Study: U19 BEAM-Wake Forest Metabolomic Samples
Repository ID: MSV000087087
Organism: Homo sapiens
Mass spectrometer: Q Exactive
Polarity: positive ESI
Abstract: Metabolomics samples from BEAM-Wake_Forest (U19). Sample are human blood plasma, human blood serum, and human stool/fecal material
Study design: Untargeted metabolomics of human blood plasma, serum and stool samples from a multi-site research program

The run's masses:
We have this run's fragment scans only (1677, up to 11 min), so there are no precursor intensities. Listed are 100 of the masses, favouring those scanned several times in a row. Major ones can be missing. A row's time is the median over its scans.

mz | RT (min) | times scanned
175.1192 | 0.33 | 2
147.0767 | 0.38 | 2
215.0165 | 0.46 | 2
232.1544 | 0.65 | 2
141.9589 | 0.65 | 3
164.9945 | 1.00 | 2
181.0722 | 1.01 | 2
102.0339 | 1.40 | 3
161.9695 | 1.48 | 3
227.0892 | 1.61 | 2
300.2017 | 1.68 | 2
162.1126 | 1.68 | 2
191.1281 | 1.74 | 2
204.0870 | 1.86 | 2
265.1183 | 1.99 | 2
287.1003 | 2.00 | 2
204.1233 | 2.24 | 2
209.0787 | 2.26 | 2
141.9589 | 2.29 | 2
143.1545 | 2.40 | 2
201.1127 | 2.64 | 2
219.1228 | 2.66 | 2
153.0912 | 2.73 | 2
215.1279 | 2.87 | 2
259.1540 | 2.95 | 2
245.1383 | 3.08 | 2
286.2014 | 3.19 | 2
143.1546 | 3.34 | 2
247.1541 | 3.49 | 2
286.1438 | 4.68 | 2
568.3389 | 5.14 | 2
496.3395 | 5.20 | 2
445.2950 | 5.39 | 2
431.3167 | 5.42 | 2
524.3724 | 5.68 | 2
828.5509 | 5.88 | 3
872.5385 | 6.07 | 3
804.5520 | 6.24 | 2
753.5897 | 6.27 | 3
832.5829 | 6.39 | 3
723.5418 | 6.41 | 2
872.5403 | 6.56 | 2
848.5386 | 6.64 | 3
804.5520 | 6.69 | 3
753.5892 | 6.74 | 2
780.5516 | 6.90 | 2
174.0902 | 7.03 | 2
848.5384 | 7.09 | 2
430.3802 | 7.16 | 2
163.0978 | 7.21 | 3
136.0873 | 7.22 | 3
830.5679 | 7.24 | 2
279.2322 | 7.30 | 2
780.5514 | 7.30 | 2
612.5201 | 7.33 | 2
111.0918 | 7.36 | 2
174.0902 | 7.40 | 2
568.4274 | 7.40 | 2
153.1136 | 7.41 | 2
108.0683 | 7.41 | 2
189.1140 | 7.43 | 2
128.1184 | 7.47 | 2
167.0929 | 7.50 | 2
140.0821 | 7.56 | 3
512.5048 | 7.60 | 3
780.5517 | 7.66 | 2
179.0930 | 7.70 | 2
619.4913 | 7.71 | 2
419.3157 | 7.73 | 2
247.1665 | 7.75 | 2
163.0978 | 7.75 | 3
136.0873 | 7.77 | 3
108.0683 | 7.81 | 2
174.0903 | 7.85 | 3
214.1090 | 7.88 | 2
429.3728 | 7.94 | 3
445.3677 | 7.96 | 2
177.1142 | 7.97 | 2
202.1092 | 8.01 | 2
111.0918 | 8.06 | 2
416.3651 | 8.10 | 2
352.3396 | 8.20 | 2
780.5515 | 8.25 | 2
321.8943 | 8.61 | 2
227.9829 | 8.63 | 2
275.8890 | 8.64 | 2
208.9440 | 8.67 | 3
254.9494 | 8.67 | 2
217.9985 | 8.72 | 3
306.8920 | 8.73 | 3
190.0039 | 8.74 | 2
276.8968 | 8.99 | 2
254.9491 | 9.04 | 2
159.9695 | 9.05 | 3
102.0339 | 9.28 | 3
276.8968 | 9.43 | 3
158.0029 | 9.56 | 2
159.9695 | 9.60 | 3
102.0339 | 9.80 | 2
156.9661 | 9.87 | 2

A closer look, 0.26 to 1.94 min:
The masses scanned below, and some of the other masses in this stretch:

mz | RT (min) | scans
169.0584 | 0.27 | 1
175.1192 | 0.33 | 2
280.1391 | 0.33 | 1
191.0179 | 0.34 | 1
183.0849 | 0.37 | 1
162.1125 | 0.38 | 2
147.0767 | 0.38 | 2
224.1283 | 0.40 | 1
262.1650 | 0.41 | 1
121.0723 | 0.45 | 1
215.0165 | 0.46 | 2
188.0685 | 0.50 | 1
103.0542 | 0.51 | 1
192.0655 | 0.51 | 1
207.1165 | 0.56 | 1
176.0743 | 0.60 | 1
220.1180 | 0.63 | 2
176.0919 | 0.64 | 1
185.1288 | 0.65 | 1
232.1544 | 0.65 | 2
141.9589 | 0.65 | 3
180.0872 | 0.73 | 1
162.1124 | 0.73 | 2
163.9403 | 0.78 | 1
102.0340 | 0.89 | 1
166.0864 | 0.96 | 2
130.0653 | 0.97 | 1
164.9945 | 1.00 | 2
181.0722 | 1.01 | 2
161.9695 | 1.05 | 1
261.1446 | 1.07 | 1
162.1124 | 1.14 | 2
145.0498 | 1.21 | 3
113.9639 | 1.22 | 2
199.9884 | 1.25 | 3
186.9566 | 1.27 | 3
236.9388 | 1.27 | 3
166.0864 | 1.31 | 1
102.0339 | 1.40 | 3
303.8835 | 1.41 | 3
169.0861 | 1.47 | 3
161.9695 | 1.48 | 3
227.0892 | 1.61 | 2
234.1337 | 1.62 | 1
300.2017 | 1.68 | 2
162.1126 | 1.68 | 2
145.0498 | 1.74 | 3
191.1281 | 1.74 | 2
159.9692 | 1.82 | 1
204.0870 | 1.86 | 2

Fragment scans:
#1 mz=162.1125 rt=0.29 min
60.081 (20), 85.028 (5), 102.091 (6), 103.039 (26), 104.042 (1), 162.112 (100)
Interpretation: The ion is C7H16NO3+.
Fragment ions: m/z 60.081 C3H10N+; m/z 85.028 C4H5O2+; m/z 102.091 C5H12NO+ (loss of C2H4O2); m/z 103.039 C4H7O3+ (loss of C3H9N); m/z 162.112 C7H16NO3+ precursor

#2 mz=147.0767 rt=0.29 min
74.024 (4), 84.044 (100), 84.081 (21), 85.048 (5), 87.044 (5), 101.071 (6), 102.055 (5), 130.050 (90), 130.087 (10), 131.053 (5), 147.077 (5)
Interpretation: [M+H]+, C5H10N2O3, NC(=O)CCC(N)C(=O)O, Glutamine [level 2].
Fragment ions: m/z 84.044 C4H6NO+ (loss of CH5NO2); m/z 101.071 C4H9N2O+ (loss of CH2O2); m/z 102.055 C4H8NO2+ (loss of CH3NO); m/z 130.050 C5H8NO3+ (loss of NH3); m/z 147.077 C5H11N2O3+ precursor

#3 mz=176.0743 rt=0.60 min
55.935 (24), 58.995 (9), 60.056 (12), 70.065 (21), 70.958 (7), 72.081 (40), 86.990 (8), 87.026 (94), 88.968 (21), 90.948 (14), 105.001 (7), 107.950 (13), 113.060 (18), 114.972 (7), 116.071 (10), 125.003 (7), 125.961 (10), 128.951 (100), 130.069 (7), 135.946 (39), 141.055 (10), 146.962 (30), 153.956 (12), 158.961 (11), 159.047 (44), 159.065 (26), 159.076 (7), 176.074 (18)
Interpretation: C7H14NO2S+; most likely C7H13NO2S as [M+H]+. No structure assigned.

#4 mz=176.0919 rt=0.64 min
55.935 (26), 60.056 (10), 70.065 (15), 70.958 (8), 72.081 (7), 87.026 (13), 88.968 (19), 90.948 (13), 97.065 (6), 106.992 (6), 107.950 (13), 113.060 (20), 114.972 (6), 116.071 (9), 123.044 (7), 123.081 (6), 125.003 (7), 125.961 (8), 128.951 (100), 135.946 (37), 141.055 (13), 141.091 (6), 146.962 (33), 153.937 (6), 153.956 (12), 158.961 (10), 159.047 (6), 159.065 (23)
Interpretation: Tentative composition C7H14NO4+. Some main peaks are unassigned, so the spectrum may be mixed.

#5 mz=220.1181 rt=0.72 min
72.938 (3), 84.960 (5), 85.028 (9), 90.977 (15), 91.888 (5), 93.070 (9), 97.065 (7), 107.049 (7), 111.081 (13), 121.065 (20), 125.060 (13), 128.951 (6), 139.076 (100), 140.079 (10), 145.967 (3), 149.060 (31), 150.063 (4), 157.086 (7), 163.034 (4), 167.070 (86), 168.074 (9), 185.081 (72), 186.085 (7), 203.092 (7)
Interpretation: C9H18NO5+; most likely C9H14O5 as [M+NH4]+. No structure assigned.
Fragment ions: m/z 85.028 C4H5O2+; m/z 93.070 C7H9+; m/z 97.065 C6H9O+; m/z 107.049 C7H7O+; m/z 111.081 C7H11O+; m/z 121.065 C8H9O+; m/z 125.060 C7H9O2+; m/z 139.076 C8H11O2+; m/z 149.060 C9H9O2+; m/z 157.086 C8H13O3+ (loss of CH5NO2); m/z 167.070 C9H11O3+ (loss of 2 H2O + NH3); m/z 185.081 C9H13O4+ (loss of H2O + NH3); m/z 203.092 C9H15O5+ (loss of NH3)
Ranked candidates for C9H14O5 [M+NH4]+: 4-oxononanedioic acid, O=C(O)CCCCC(=O)CCC(=O)O 0.08; 5-oxononanedioic acid, O=C(O)CCCC(=O)CCCC(=O)O 0.05; something else 0.87

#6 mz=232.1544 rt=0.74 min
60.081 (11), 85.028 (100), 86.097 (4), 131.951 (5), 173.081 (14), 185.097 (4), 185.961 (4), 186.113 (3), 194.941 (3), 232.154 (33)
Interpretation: Fragments are those of a acylcarnitine. Mass fits CAR 4:0, C11H21NO4, as [M+H]+.
Fragment ions: m/z 60.081 C3H10N+; m/z 85.028 C4H5O2+; m/z 173.081 C8H13O4+ (loss of C3H9N); m/z 232.154 C11H22NO4+ precursor

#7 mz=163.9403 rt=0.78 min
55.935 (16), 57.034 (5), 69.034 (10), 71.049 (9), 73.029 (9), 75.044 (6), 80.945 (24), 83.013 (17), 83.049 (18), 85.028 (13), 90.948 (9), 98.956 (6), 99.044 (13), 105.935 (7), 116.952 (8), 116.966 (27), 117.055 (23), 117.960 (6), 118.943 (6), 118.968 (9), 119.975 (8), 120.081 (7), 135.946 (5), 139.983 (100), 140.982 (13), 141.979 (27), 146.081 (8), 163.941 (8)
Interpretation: Likely inorganic or metal-containing ion.

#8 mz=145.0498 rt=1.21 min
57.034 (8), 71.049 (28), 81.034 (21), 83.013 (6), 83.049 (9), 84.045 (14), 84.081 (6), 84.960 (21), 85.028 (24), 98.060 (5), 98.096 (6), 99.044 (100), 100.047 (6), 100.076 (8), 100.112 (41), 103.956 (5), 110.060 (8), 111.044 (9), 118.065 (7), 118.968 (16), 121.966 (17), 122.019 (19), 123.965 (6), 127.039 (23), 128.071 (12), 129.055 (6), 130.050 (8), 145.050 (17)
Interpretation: The ion is C6H9O4+.
Fragment ions: m/z 57.034 C3H5O+ (loss of C3H4O3); m/z 71.049 C4H7O+ (loss of C2H2O3); m/z 81.034 C5H5O+ (loss of CH2O2 + H2O); m/z 83.013 C4H3O2+ (loss of C2H6O2); m/z 83.049 C5H7O+ (loss of CH2O3); m/z 85.028 C4H5O2+ (loss of C2H4O2); m/z 99.044 C5H7O2+ (loss of CH2O2); m/z 127.039 C6H7O3+ (loss of H2O); m/z 145.050 C6H9O4+ precursor

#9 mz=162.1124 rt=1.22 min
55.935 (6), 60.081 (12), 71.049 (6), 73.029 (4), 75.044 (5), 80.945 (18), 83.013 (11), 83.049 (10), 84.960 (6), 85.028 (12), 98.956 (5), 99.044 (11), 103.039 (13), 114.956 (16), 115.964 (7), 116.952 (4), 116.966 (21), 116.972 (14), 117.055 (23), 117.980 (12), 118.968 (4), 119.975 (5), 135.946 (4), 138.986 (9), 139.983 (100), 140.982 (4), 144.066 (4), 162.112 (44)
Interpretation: The ion is C7H16NO3+. Some main peaks are unassigned, so the spectrum may be mixed.

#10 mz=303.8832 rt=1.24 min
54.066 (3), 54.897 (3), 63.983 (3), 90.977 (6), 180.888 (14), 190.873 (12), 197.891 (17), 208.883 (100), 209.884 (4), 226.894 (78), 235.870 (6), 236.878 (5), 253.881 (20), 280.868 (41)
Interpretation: Likely inorganic or metal-containing ion.

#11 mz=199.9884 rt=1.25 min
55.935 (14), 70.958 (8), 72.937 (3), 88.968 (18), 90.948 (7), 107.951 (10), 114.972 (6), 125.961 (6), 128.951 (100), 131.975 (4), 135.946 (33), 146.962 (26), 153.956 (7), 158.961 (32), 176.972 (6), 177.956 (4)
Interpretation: Likely inorganic or metal-containing ion.

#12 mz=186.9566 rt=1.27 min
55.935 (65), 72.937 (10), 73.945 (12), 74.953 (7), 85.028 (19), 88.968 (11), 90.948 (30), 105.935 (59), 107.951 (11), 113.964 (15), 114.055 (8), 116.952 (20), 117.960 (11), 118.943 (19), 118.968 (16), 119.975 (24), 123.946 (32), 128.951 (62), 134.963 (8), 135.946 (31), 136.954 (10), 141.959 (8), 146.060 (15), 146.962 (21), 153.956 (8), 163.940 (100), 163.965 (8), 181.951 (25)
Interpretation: Likely inorganic or metal-containing ion.

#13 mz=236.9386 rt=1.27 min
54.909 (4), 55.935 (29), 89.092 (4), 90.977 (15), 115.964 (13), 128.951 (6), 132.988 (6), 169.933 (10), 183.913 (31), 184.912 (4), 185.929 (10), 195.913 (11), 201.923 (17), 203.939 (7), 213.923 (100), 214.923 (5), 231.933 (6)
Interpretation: Likely inorganic or metal-containing ion.

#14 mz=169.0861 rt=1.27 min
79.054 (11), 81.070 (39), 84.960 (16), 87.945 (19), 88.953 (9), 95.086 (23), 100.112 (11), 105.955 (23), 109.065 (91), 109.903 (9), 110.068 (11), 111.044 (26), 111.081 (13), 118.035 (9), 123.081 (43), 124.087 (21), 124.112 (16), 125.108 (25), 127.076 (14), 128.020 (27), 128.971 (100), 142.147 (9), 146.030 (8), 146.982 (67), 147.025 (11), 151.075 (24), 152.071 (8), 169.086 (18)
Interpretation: C9H13O3+; most likely C9H12O3 as [M+H]+. No structure assigned.

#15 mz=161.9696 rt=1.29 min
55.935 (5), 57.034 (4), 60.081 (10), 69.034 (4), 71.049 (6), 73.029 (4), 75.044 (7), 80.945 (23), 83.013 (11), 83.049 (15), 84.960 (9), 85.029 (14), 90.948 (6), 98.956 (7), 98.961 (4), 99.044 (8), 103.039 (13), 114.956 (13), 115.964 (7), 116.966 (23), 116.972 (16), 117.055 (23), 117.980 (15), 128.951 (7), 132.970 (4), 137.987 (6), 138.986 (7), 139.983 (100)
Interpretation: Likely inorganic or metal-containing ion.

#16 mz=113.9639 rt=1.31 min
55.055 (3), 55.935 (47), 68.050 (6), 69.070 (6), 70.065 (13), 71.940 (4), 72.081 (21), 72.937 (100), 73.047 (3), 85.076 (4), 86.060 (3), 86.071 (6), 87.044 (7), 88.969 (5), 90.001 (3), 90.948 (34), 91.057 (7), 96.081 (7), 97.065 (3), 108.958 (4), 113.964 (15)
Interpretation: Likely iron adduct ion: FeC2H4NO+.

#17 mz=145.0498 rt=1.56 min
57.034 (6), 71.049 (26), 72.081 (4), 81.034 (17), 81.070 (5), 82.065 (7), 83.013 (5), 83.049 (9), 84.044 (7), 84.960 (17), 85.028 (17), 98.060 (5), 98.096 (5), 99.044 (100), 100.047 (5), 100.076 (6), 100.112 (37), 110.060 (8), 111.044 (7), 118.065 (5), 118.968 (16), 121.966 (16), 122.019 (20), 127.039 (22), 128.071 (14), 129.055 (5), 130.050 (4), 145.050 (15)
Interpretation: The ion is C6H9O4+.
Fragment ions: m/z 57.034 C3H5O+ (loss of C3H4O3); m/z 71.049 C4H7O+ (loss of C2H2O3); m/z 81.034 C5H5O+ (loss of CH2O2 + H2O); m/z 83.013 C4H3O2+ (loss of C2H6O2); m/z 83.049 C5H7O+ (loss of CH2O3); m/z 85.028 C4H5O2+ (loss of C2H4O2); m/z 99.044 C5H7O2+ (loss of CH2O2); m/z 127.039 C6H7O3+ (loss of H2O); m/z 145.050 C6H9O4+ precursor

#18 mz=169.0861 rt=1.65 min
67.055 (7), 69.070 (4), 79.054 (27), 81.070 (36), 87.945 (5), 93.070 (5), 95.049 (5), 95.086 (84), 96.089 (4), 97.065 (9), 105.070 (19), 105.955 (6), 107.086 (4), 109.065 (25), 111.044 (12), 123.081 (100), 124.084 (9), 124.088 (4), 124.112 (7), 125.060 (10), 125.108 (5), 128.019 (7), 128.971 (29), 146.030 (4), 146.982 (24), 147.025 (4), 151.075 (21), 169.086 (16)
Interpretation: The ion is C9H13O3+.
Fragment ions: m/z 67.055 C5H7+; m/z 79.054 C6H7+ (loss of C3H6O3); m/z 81.070 C6H9+ (loss of C3H4O3); m/z 93.070 C7H9+ (loss of C2H4O3); m/z 95.049 C6H7O+ (loss of C3H6O2); m/z 95.086 C7H11+ (loss of C2H2O3); m/z 97.065 C6H9O+ (loss of C3H4O2); m/z 105.070 C8H9+ (loss of CH2O2 + H2O); m/z 109.065 C7H9O+ (loss of C2H4O2); m/z 111.044 C6H7O2+ (loss of C3H6O); m/z 123.081 C8H11O+ (loss of CH2O2); m/z 125.060 C7H9O2+ (loss of C2H4O); m/z 151.075 C9H11O2+ (loss of H2O); m/z 169.086 C9H13O3+ precursor

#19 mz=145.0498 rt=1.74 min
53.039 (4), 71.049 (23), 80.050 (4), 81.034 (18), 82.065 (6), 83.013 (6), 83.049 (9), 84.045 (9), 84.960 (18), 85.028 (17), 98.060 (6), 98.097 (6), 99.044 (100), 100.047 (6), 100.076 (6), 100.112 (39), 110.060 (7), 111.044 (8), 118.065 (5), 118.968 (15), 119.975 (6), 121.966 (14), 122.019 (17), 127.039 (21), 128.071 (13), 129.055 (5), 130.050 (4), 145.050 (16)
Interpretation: The ion is C6H9O4+.
Fragment ions: m/z 53.039 C4H5+ (loss of C2H4O4); m/z 71.049 C4H7O+ (loss of C2H2O3); m/z 81.034 C5H5O+ (loss of CH2O2 + H2O); m/z 83.013 C4H3O2+ (loss of C2H6O2); m/z 83.049 C5H7O+ (loss of CH2O3); m/z 85.028 C4H5O2+ (loss of C2H4O2); m/z 99.044 C5H7O2+ (loss of CH2O2); m/z 127.039 C6H7O3+ (loss of H2O); m/z 145.050 C6H9O4+ precursor

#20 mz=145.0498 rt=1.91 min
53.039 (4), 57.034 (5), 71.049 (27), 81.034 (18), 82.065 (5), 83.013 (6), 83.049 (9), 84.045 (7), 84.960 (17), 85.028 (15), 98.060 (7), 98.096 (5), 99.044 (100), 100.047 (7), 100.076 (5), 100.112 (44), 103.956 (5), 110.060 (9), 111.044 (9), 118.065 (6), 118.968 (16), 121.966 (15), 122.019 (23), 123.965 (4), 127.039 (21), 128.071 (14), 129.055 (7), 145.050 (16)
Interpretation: The ion is C6H9O4+.
Fragment ions: m/z 53.039 C4H5+ (loss of C2H4O4); m/z 57.034 C3H5O+ (loss of C3H4O3); m/z 71.049 C4H7O+ (loss of C2H2O3); m/z 81.034 C5H5O+ (loss of CH2O2 + H2O); m/z 83.013 C4H3O2+ (loss of C2H6O2); m/z 83.049 C5H7O+ (loss of CH2O3); m/z 85.028 C4H5O2+ (loss of C2H4O2); m/z 99.044 C5H7O2+ (loss of CH2O2); m/z 127.039 C6H7O3+ (loss of H2O); m/z 145.050 C6H9O4+ precursor

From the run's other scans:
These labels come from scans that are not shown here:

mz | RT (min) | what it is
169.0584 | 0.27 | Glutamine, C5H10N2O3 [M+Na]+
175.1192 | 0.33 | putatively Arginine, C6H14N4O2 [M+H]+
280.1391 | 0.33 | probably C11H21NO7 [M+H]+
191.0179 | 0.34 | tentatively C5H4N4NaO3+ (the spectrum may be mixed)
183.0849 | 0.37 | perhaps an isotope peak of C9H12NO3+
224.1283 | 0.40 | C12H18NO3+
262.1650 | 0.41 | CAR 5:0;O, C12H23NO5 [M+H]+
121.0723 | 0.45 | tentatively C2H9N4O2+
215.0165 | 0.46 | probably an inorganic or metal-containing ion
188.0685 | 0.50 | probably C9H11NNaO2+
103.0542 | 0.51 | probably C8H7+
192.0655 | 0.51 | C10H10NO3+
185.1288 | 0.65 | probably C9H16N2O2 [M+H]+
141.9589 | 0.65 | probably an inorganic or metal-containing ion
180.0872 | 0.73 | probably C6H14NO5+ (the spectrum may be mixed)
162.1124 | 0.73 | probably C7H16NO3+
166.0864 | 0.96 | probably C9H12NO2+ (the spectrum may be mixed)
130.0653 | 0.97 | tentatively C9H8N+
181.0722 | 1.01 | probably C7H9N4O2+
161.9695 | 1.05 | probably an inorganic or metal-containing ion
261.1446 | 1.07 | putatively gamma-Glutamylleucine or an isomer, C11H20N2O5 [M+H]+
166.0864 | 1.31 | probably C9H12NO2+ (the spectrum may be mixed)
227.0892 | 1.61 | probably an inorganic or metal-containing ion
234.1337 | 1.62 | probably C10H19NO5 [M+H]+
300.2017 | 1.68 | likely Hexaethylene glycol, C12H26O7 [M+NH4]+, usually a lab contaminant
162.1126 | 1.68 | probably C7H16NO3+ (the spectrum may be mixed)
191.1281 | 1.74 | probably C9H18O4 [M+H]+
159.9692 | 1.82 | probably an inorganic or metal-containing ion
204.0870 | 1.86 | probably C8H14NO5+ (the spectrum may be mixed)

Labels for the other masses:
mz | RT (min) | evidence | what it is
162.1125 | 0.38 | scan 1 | C7H16NO3+
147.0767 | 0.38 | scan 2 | putatively Glutamine, C5H10N2O3 [M+H]+
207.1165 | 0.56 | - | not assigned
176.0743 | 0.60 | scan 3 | probably C7H13NO2S [M+H]+
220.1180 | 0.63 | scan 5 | probably C9H14O5 [M+NH4]+
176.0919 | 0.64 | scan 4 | tentatively C7H14NO4+ (the spectrum may be mixed)
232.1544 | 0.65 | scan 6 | CAR 4:0, C11H21NO4 [M+H]+
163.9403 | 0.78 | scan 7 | probably an inorganic or metal-containing ion
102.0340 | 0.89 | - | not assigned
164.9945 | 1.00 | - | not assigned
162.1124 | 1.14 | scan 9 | probably C7H16NO3+ (the spectrum may be mixed)
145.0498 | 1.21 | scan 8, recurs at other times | C6H9O4+ (perhaps background, or a peak's tail)
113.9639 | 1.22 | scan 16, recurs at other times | probably an iron adduct ion (perhaps background, or a peak's tail)
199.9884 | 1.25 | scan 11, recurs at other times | probably an inorganic or metal-containing ion (perhaps background, or a peak's tail)
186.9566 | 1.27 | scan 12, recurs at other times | probably an inorganic or metal-containing ion (perhaps background, or a peak's tail)
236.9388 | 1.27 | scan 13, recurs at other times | probably an inorganic or metal-containing ion (perhaps background, or a peak's tail)
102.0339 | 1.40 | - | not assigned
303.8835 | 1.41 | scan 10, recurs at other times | probably an inorganic or metal-containing ion (perhaps background, or a peak's tail)
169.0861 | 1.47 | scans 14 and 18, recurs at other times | probably C9H12O3 [M+H]+ (perhaps background, or a peak's tail)
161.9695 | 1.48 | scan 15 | probably an inorganic or metal-containing ion
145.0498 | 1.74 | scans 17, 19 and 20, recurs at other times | C6H9O4+ (perhaps background, or a peak's tail)